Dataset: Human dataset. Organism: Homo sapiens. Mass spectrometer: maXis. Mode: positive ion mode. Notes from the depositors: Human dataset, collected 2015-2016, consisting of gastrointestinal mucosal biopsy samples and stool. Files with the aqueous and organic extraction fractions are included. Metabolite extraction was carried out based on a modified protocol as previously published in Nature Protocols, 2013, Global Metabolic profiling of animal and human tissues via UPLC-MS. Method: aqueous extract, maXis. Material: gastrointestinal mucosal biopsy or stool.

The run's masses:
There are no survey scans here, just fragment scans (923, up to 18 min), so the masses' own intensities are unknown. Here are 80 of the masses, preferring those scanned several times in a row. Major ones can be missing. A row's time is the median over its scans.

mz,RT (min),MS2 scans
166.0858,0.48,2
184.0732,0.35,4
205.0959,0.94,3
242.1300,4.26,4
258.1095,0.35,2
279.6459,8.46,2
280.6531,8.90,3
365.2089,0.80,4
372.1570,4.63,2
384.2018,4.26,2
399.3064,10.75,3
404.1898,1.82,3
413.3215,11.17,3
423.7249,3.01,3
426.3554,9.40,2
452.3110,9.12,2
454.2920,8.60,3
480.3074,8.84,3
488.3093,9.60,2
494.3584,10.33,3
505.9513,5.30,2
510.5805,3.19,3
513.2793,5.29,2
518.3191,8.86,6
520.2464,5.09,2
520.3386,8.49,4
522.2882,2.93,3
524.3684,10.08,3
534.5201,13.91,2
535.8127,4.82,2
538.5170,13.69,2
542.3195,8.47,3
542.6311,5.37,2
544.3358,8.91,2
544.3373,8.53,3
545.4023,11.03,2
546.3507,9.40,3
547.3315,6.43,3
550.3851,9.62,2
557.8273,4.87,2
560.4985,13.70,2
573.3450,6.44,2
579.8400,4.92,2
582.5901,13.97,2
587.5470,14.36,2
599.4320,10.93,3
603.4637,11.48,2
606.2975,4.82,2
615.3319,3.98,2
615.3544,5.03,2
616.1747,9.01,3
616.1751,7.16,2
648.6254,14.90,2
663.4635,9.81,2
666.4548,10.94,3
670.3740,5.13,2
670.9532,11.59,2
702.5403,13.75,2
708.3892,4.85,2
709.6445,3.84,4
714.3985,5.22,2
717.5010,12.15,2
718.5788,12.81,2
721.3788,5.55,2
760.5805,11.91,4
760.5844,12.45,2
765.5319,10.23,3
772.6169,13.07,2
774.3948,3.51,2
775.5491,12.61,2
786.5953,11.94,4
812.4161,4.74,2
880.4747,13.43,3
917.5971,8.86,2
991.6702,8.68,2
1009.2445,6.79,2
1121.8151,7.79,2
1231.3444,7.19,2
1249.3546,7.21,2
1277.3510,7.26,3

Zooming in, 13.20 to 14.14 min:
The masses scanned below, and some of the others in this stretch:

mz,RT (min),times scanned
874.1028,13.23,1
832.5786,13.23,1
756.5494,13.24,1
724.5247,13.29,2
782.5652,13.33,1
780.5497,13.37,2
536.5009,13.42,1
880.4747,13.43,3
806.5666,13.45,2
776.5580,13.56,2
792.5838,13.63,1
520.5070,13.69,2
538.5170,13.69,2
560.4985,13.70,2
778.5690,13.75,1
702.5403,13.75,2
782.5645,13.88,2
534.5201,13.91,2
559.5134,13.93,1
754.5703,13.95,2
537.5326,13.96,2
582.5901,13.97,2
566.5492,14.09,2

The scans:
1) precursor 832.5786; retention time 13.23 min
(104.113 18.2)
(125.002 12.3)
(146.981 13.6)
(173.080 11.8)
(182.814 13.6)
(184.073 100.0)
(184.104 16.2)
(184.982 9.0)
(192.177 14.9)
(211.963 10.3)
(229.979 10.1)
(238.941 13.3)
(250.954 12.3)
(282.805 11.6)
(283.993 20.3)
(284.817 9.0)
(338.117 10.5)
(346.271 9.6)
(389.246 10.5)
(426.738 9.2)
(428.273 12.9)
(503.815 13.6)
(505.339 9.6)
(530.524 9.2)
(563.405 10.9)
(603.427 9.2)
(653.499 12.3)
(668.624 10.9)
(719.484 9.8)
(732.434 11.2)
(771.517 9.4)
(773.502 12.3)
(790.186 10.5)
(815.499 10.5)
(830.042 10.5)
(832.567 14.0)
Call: C48H83NO8P+; most likely C48H82NO8P as [M+H]+. No structure assigned.

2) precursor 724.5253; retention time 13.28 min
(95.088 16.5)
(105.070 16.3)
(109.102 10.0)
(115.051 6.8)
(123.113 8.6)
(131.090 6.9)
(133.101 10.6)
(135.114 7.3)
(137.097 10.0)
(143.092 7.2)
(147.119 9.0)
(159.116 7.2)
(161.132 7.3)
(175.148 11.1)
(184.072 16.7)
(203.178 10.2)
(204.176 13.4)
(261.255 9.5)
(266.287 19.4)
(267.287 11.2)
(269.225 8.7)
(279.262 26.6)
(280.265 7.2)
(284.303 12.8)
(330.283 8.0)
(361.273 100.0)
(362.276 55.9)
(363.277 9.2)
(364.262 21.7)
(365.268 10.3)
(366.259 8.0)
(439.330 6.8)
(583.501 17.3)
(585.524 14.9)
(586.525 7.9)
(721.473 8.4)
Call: The ion is C41H75NO7P+. Estimated probability 1.00. Class: Glycerophospholipids.
Peak formulas, by exact mass: 585.524 C39H69O3+; 361.273 C23H37O3+; 269.225 C20H29+; 204.176 C14H22N+; 175.148 C13H19+; 161.132 C12H17+; 159.116 C12H15+; 137.097 C9H13O+; 133.101 C10H13+; 109.102 C8H13+; 105.070 C8H9+

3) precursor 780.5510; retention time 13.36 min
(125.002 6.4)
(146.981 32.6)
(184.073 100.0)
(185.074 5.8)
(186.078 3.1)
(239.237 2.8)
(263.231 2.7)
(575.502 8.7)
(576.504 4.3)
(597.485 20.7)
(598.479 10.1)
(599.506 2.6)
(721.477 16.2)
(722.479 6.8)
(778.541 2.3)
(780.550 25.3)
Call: Ion formula probably C42H80NNaO8P+. Estimated probability 0.62.
Peak formulas, by exact mass: 780.550 C42H80NNaO8P+ (precursor); 721.477 C39H71NaO8P+ (C3H9N lost); 146.981 C2H5NaO4P+

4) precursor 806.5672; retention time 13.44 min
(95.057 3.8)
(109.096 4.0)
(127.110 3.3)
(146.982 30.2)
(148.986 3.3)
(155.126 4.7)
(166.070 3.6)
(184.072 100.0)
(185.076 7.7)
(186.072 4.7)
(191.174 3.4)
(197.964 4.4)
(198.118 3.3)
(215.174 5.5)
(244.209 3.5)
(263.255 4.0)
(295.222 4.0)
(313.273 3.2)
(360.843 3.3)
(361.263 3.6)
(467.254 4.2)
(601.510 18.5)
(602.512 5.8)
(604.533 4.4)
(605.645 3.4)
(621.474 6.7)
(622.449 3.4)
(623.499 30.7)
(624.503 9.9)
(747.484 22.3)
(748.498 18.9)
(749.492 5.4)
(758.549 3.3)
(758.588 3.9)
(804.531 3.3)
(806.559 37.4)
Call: C46H81NO8P+; most likely C46H80NO8P as [M+H]+. No structure assigned. Estimated probability 0.86. Class: Glycerophospholipids.
Peak formulas, by exact mass: 604.533 C38H70NO4+; 467.254 C25H40O6P+; 184.072 C5H15NO4P+

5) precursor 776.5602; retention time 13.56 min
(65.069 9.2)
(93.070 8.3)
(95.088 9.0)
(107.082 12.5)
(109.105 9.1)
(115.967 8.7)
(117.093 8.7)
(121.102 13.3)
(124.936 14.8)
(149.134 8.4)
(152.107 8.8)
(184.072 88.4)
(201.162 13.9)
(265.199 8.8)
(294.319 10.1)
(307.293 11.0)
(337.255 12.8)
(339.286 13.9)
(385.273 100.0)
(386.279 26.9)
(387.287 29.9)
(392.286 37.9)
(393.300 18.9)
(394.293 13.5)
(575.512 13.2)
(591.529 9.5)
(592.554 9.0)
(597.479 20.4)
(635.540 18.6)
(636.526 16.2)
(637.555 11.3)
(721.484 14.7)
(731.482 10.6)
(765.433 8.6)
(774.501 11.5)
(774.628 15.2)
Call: Ion formula probably C45H79NO7P+. Estimated probability 0.60. Class: Glycerophospholipids.
Peak formulas, by exact mass: 637.555 C43H73O3+; 635.540 C43H71O3+; 393.300 C24H41O4+; 387.287 C25H39O3+; 386.279 C25H38O3+•; 337.255 C24H33O+; 184.072 C5H15NO4P+; 152.107 C9H14NO+; 121.102 C9H13+; 93.070 C7H9+

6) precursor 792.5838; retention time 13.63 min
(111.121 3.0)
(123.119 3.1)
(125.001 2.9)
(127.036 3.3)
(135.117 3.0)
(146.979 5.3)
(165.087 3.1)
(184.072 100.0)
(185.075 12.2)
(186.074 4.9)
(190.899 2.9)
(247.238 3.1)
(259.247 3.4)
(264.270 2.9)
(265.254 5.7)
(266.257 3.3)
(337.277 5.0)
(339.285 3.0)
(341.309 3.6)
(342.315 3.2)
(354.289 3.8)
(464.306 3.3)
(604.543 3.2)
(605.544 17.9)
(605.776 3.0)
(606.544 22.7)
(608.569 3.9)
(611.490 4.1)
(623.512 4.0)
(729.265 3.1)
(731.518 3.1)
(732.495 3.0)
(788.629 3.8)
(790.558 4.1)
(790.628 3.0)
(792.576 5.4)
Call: C46H83NO7P+; most likely C46H82NO7P as [M+H]+. No structure assigned. Estimated probability 0.84. Class: Glycerophospholipids.
Peak formulas, by exact mass: 606.544 C38H72NO4+; 265.254 C18H33O+; 184.072 C5H15NO4P+

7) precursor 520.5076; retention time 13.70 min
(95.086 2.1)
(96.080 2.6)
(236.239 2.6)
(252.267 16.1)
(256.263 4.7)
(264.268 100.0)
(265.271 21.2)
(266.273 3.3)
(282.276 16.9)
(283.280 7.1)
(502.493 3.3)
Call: ceramide; Cer 18:1;O2/16:0; C34H67NO3; [M+H-H2O]+.
Peak formulas, by exact mass: 264.268 C18H34N+; 256.263 C16H34NO+

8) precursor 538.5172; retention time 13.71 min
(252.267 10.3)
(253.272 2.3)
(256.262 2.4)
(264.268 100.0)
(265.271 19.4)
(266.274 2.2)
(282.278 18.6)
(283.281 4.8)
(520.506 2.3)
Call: Appears at about the same time as scan 7, and together they fit one molecule, C34H67NO3, as [M+H-H2O]+ there and [M+H]+ here. ceramide; Cer 18:1;O2/16:0; C34H67NO3; [M+H]+.
Peak formulas, by exact mass: 282.278 C18H36NO+; 264.268 C18H34N+; 252.267 C17H34N+

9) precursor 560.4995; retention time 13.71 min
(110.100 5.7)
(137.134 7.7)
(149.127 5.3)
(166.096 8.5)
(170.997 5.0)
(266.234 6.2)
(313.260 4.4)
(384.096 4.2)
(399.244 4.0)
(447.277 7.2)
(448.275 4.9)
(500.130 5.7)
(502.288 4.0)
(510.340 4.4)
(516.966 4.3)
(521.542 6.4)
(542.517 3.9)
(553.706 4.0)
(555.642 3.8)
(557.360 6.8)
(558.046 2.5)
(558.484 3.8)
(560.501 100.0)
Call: The ion is C34H67NNaO3+. This ion alone may not settle the call.

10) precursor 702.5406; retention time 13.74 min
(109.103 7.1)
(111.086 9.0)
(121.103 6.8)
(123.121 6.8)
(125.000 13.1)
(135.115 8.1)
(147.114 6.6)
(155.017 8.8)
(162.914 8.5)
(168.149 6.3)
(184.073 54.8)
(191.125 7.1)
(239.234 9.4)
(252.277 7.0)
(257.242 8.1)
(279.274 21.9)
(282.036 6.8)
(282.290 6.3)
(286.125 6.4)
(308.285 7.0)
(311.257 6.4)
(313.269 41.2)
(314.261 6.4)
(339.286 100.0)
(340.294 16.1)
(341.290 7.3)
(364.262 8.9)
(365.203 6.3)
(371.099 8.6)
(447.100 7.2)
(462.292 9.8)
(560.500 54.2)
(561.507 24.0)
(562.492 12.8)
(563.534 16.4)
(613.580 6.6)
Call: The ion is C39H77NO7P+.

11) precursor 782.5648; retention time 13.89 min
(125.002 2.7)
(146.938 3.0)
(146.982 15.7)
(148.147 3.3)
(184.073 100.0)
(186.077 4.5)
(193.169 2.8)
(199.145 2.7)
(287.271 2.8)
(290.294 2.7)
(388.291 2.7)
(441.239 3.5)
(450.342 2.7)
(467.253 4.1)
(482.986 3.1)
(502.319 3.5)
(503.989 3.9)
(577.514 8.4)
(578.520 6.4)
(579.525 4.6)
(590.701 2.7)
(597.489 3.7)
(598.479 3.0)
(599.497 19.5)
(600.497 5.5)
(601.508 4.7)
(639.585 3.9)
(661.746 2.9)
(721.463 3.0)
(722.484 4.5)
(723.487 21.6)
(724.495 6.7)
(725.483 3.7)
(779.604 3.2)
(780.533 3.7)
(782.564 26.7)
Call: The ion is C42H82NNaO8P+. Estimated probability 0.97. Class: Glycerophospholipids.
Peak formulas, by exact mass: 782.564 C42H82NNaO8P+ (precursor); 724.495 C38H72NNaO8P+ (C4H10 lost); 600.497 C36H67NNaO4+; 467.253 C23H41NaO6P+; 146.982 C2H5NaO4P+

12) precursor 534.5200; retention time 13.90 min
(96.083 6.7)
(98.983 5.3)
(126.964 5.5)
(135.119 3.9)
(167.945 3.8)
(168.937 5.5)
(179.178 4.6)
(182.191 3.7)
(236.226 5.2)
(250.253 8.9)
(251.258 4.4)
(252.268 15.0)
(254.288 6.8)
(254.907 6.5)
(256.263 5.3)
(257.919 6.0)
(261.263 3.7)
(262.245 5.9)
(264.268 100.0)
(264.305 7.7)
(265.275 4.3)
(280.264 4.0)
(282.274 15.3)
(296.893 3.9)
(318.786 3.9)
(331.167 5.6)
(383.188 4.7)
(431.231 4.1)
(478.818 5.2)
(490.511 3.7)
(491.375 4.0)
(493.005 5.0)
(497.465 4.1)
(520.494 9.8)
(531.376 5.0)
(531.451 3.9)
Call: Level 3: Cer 18:1;O2/17:0 | C35H69NO3 | [M+H-H2O]+. Double-bond positions are not determined.
Peak formulas, by exact mass: 280.264 C18H34NO+; 264.268 C18H34N+; 256.263 C16H34NO+; 252.268 C17H34N+; 250.253 C17H32N+; 179.178 C13H23+

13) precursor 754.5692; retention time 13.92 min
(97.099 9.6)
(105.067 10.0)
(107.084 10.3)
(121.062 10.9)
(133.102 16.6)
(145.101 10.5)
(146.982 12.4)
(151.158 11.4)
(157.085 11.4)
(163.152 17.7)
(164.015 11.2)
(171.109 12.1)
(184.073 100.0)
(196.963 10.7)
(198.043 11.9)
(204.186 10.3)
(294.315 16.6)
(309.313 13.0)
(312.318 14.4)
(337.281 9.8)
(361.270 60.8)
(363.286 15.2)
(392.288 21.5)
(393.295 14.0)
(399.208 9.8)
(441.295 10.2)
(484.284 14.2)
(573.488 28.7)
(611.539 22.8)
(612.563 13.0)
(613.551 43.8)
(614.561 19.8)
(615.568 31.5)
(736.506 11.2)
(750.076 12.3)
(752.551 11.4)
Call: Ion formula probably C43H81NO7P+. Estimated probability 0.66.
Peak formulas, by exact mass: 614.561 C37H77NO3P+; 611.539 C41H71O3+; 573.488 C37H65O4+; 484.284 C25H43NO6P+; 441.295 C21H46O7P+; 294.315 C20H40N+; 184.073 C5H15NO4P+; 157.085 C8H13O3+; 145.101 C11H13+; 133.102 C10H13+; 107.084 C8H11+

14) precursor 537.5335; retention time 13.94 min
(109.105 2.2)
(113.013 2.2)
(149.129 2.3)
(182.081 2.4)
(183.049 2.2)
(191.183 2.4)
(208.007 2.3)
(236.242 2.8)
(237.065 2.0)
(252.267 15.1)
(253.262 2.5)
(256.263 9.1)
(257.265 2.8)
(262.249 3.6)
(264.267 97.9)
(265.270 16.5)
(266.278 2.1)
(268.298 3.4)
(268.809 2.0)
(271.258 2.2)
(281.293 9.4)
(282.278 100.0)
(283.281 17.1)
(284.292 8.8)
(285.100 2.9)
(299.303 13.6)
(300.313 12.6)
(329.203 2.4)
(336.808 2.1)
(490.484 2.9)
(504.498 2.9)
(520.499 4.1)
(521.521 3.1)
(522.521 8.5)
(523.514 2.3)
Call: The ion is C34H69N2O2+. A better scan would help confirm this.

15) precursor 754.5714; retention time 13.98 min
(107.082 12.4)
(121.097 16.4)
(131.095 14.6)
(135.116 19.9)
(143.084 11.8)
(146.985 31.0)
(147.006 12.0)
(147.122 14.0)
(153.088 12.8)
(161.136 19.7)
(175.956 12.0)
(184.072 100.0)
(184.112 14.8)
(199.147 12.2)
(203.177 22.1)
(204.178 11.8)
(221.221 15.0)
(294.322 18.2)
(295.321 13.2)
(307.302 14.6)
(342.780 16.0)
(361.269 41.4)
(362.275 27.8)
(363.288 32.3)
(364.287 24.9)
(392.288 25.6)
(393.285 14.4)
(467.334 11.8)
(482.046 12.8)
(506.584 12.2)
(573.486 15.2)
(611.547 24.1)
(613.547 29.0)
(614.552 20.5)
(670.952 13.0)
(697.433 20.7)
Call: Ion formula probably C43H81NO7P+.

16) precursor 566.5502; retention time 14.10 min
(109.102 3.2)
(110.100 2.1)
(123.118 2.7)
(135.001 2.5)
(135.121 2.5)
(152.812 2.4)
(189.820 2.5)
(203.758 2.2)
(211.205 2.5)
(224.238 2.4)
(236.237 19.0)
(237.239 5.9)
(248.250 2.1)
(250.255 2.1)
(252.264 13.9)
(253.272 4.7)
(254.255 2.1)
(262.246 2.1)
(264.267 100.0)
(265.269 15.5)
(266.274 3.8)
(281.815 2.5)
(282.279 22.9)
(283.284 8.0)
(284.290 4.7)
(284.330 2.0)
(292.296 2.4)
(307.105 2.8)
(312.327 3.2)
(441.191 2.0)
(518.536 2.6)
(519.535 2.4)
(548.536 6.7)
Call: ceramide; Cer 18:1;O2/18:0; C36H71NO3; [M+H]+.
Peak formulas, by exact mass: 282.279 C18H36NO+; 264.267 C18H34N+; 236.237 C16H30N+

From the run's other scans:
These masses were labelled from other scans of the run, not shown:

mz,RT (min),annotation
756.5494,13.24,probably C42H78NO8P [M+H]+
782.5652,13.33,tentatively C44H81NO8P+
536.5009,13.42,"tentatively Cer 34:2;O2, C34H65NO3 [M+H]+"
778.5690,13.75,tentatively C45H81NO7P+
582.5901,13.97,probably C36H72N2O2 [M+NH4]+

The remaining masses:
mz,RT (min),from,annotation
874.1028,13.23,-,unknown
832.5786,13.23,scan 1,probably C48H82NO8P [M+H]+
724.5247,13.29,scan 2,C41H75NO7P+
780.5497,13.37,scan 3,tentatively C42H80NNaO8P+
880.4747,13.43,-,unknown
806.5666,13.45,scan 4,probably C46H80NO8P [M+H]+
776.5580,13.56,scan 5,tentatively C45H79NO7P+
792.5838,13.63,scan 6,probably C46H82NO7P [M+H]+
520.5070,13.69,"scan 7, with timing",probably [M+H-H2O]+ of the molecule that gives 538.5170 (Cer 18:1;O2/16:0)
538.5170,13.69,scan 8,"Cer 18:1;O2/16:0, C34H67NO3 [M+H]+"
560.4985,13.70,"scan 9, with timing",probably [M+Na]+ of the molecule that gives 538.5170 (Cer 18:1;O2/16:0)
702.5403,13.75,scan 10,probably C39H77NO7P+
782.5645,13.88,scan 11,C42H82NNaO8P+
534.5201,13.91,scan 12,"Cer 18:1;O2/17:0, C35H69NO3 [M+H-H2O]+"
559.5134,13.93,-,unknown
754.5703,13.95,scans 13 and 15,tentatively C43H81NO7P+
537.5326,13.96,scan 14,probably C34H69N2O2+
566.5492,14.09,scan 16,"Cer 18:1;O2/18:0, C36H71NO3 [M+H]+"

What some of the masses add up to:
- At 13.69 min, 3 masses probably come from one molecule, Cer 18:1;O2/16:0 (C34H67NO3): 538.5170 [M+H]+, 560.4985 [M+Na]+ and 520.5070 [M+H-H2O]+.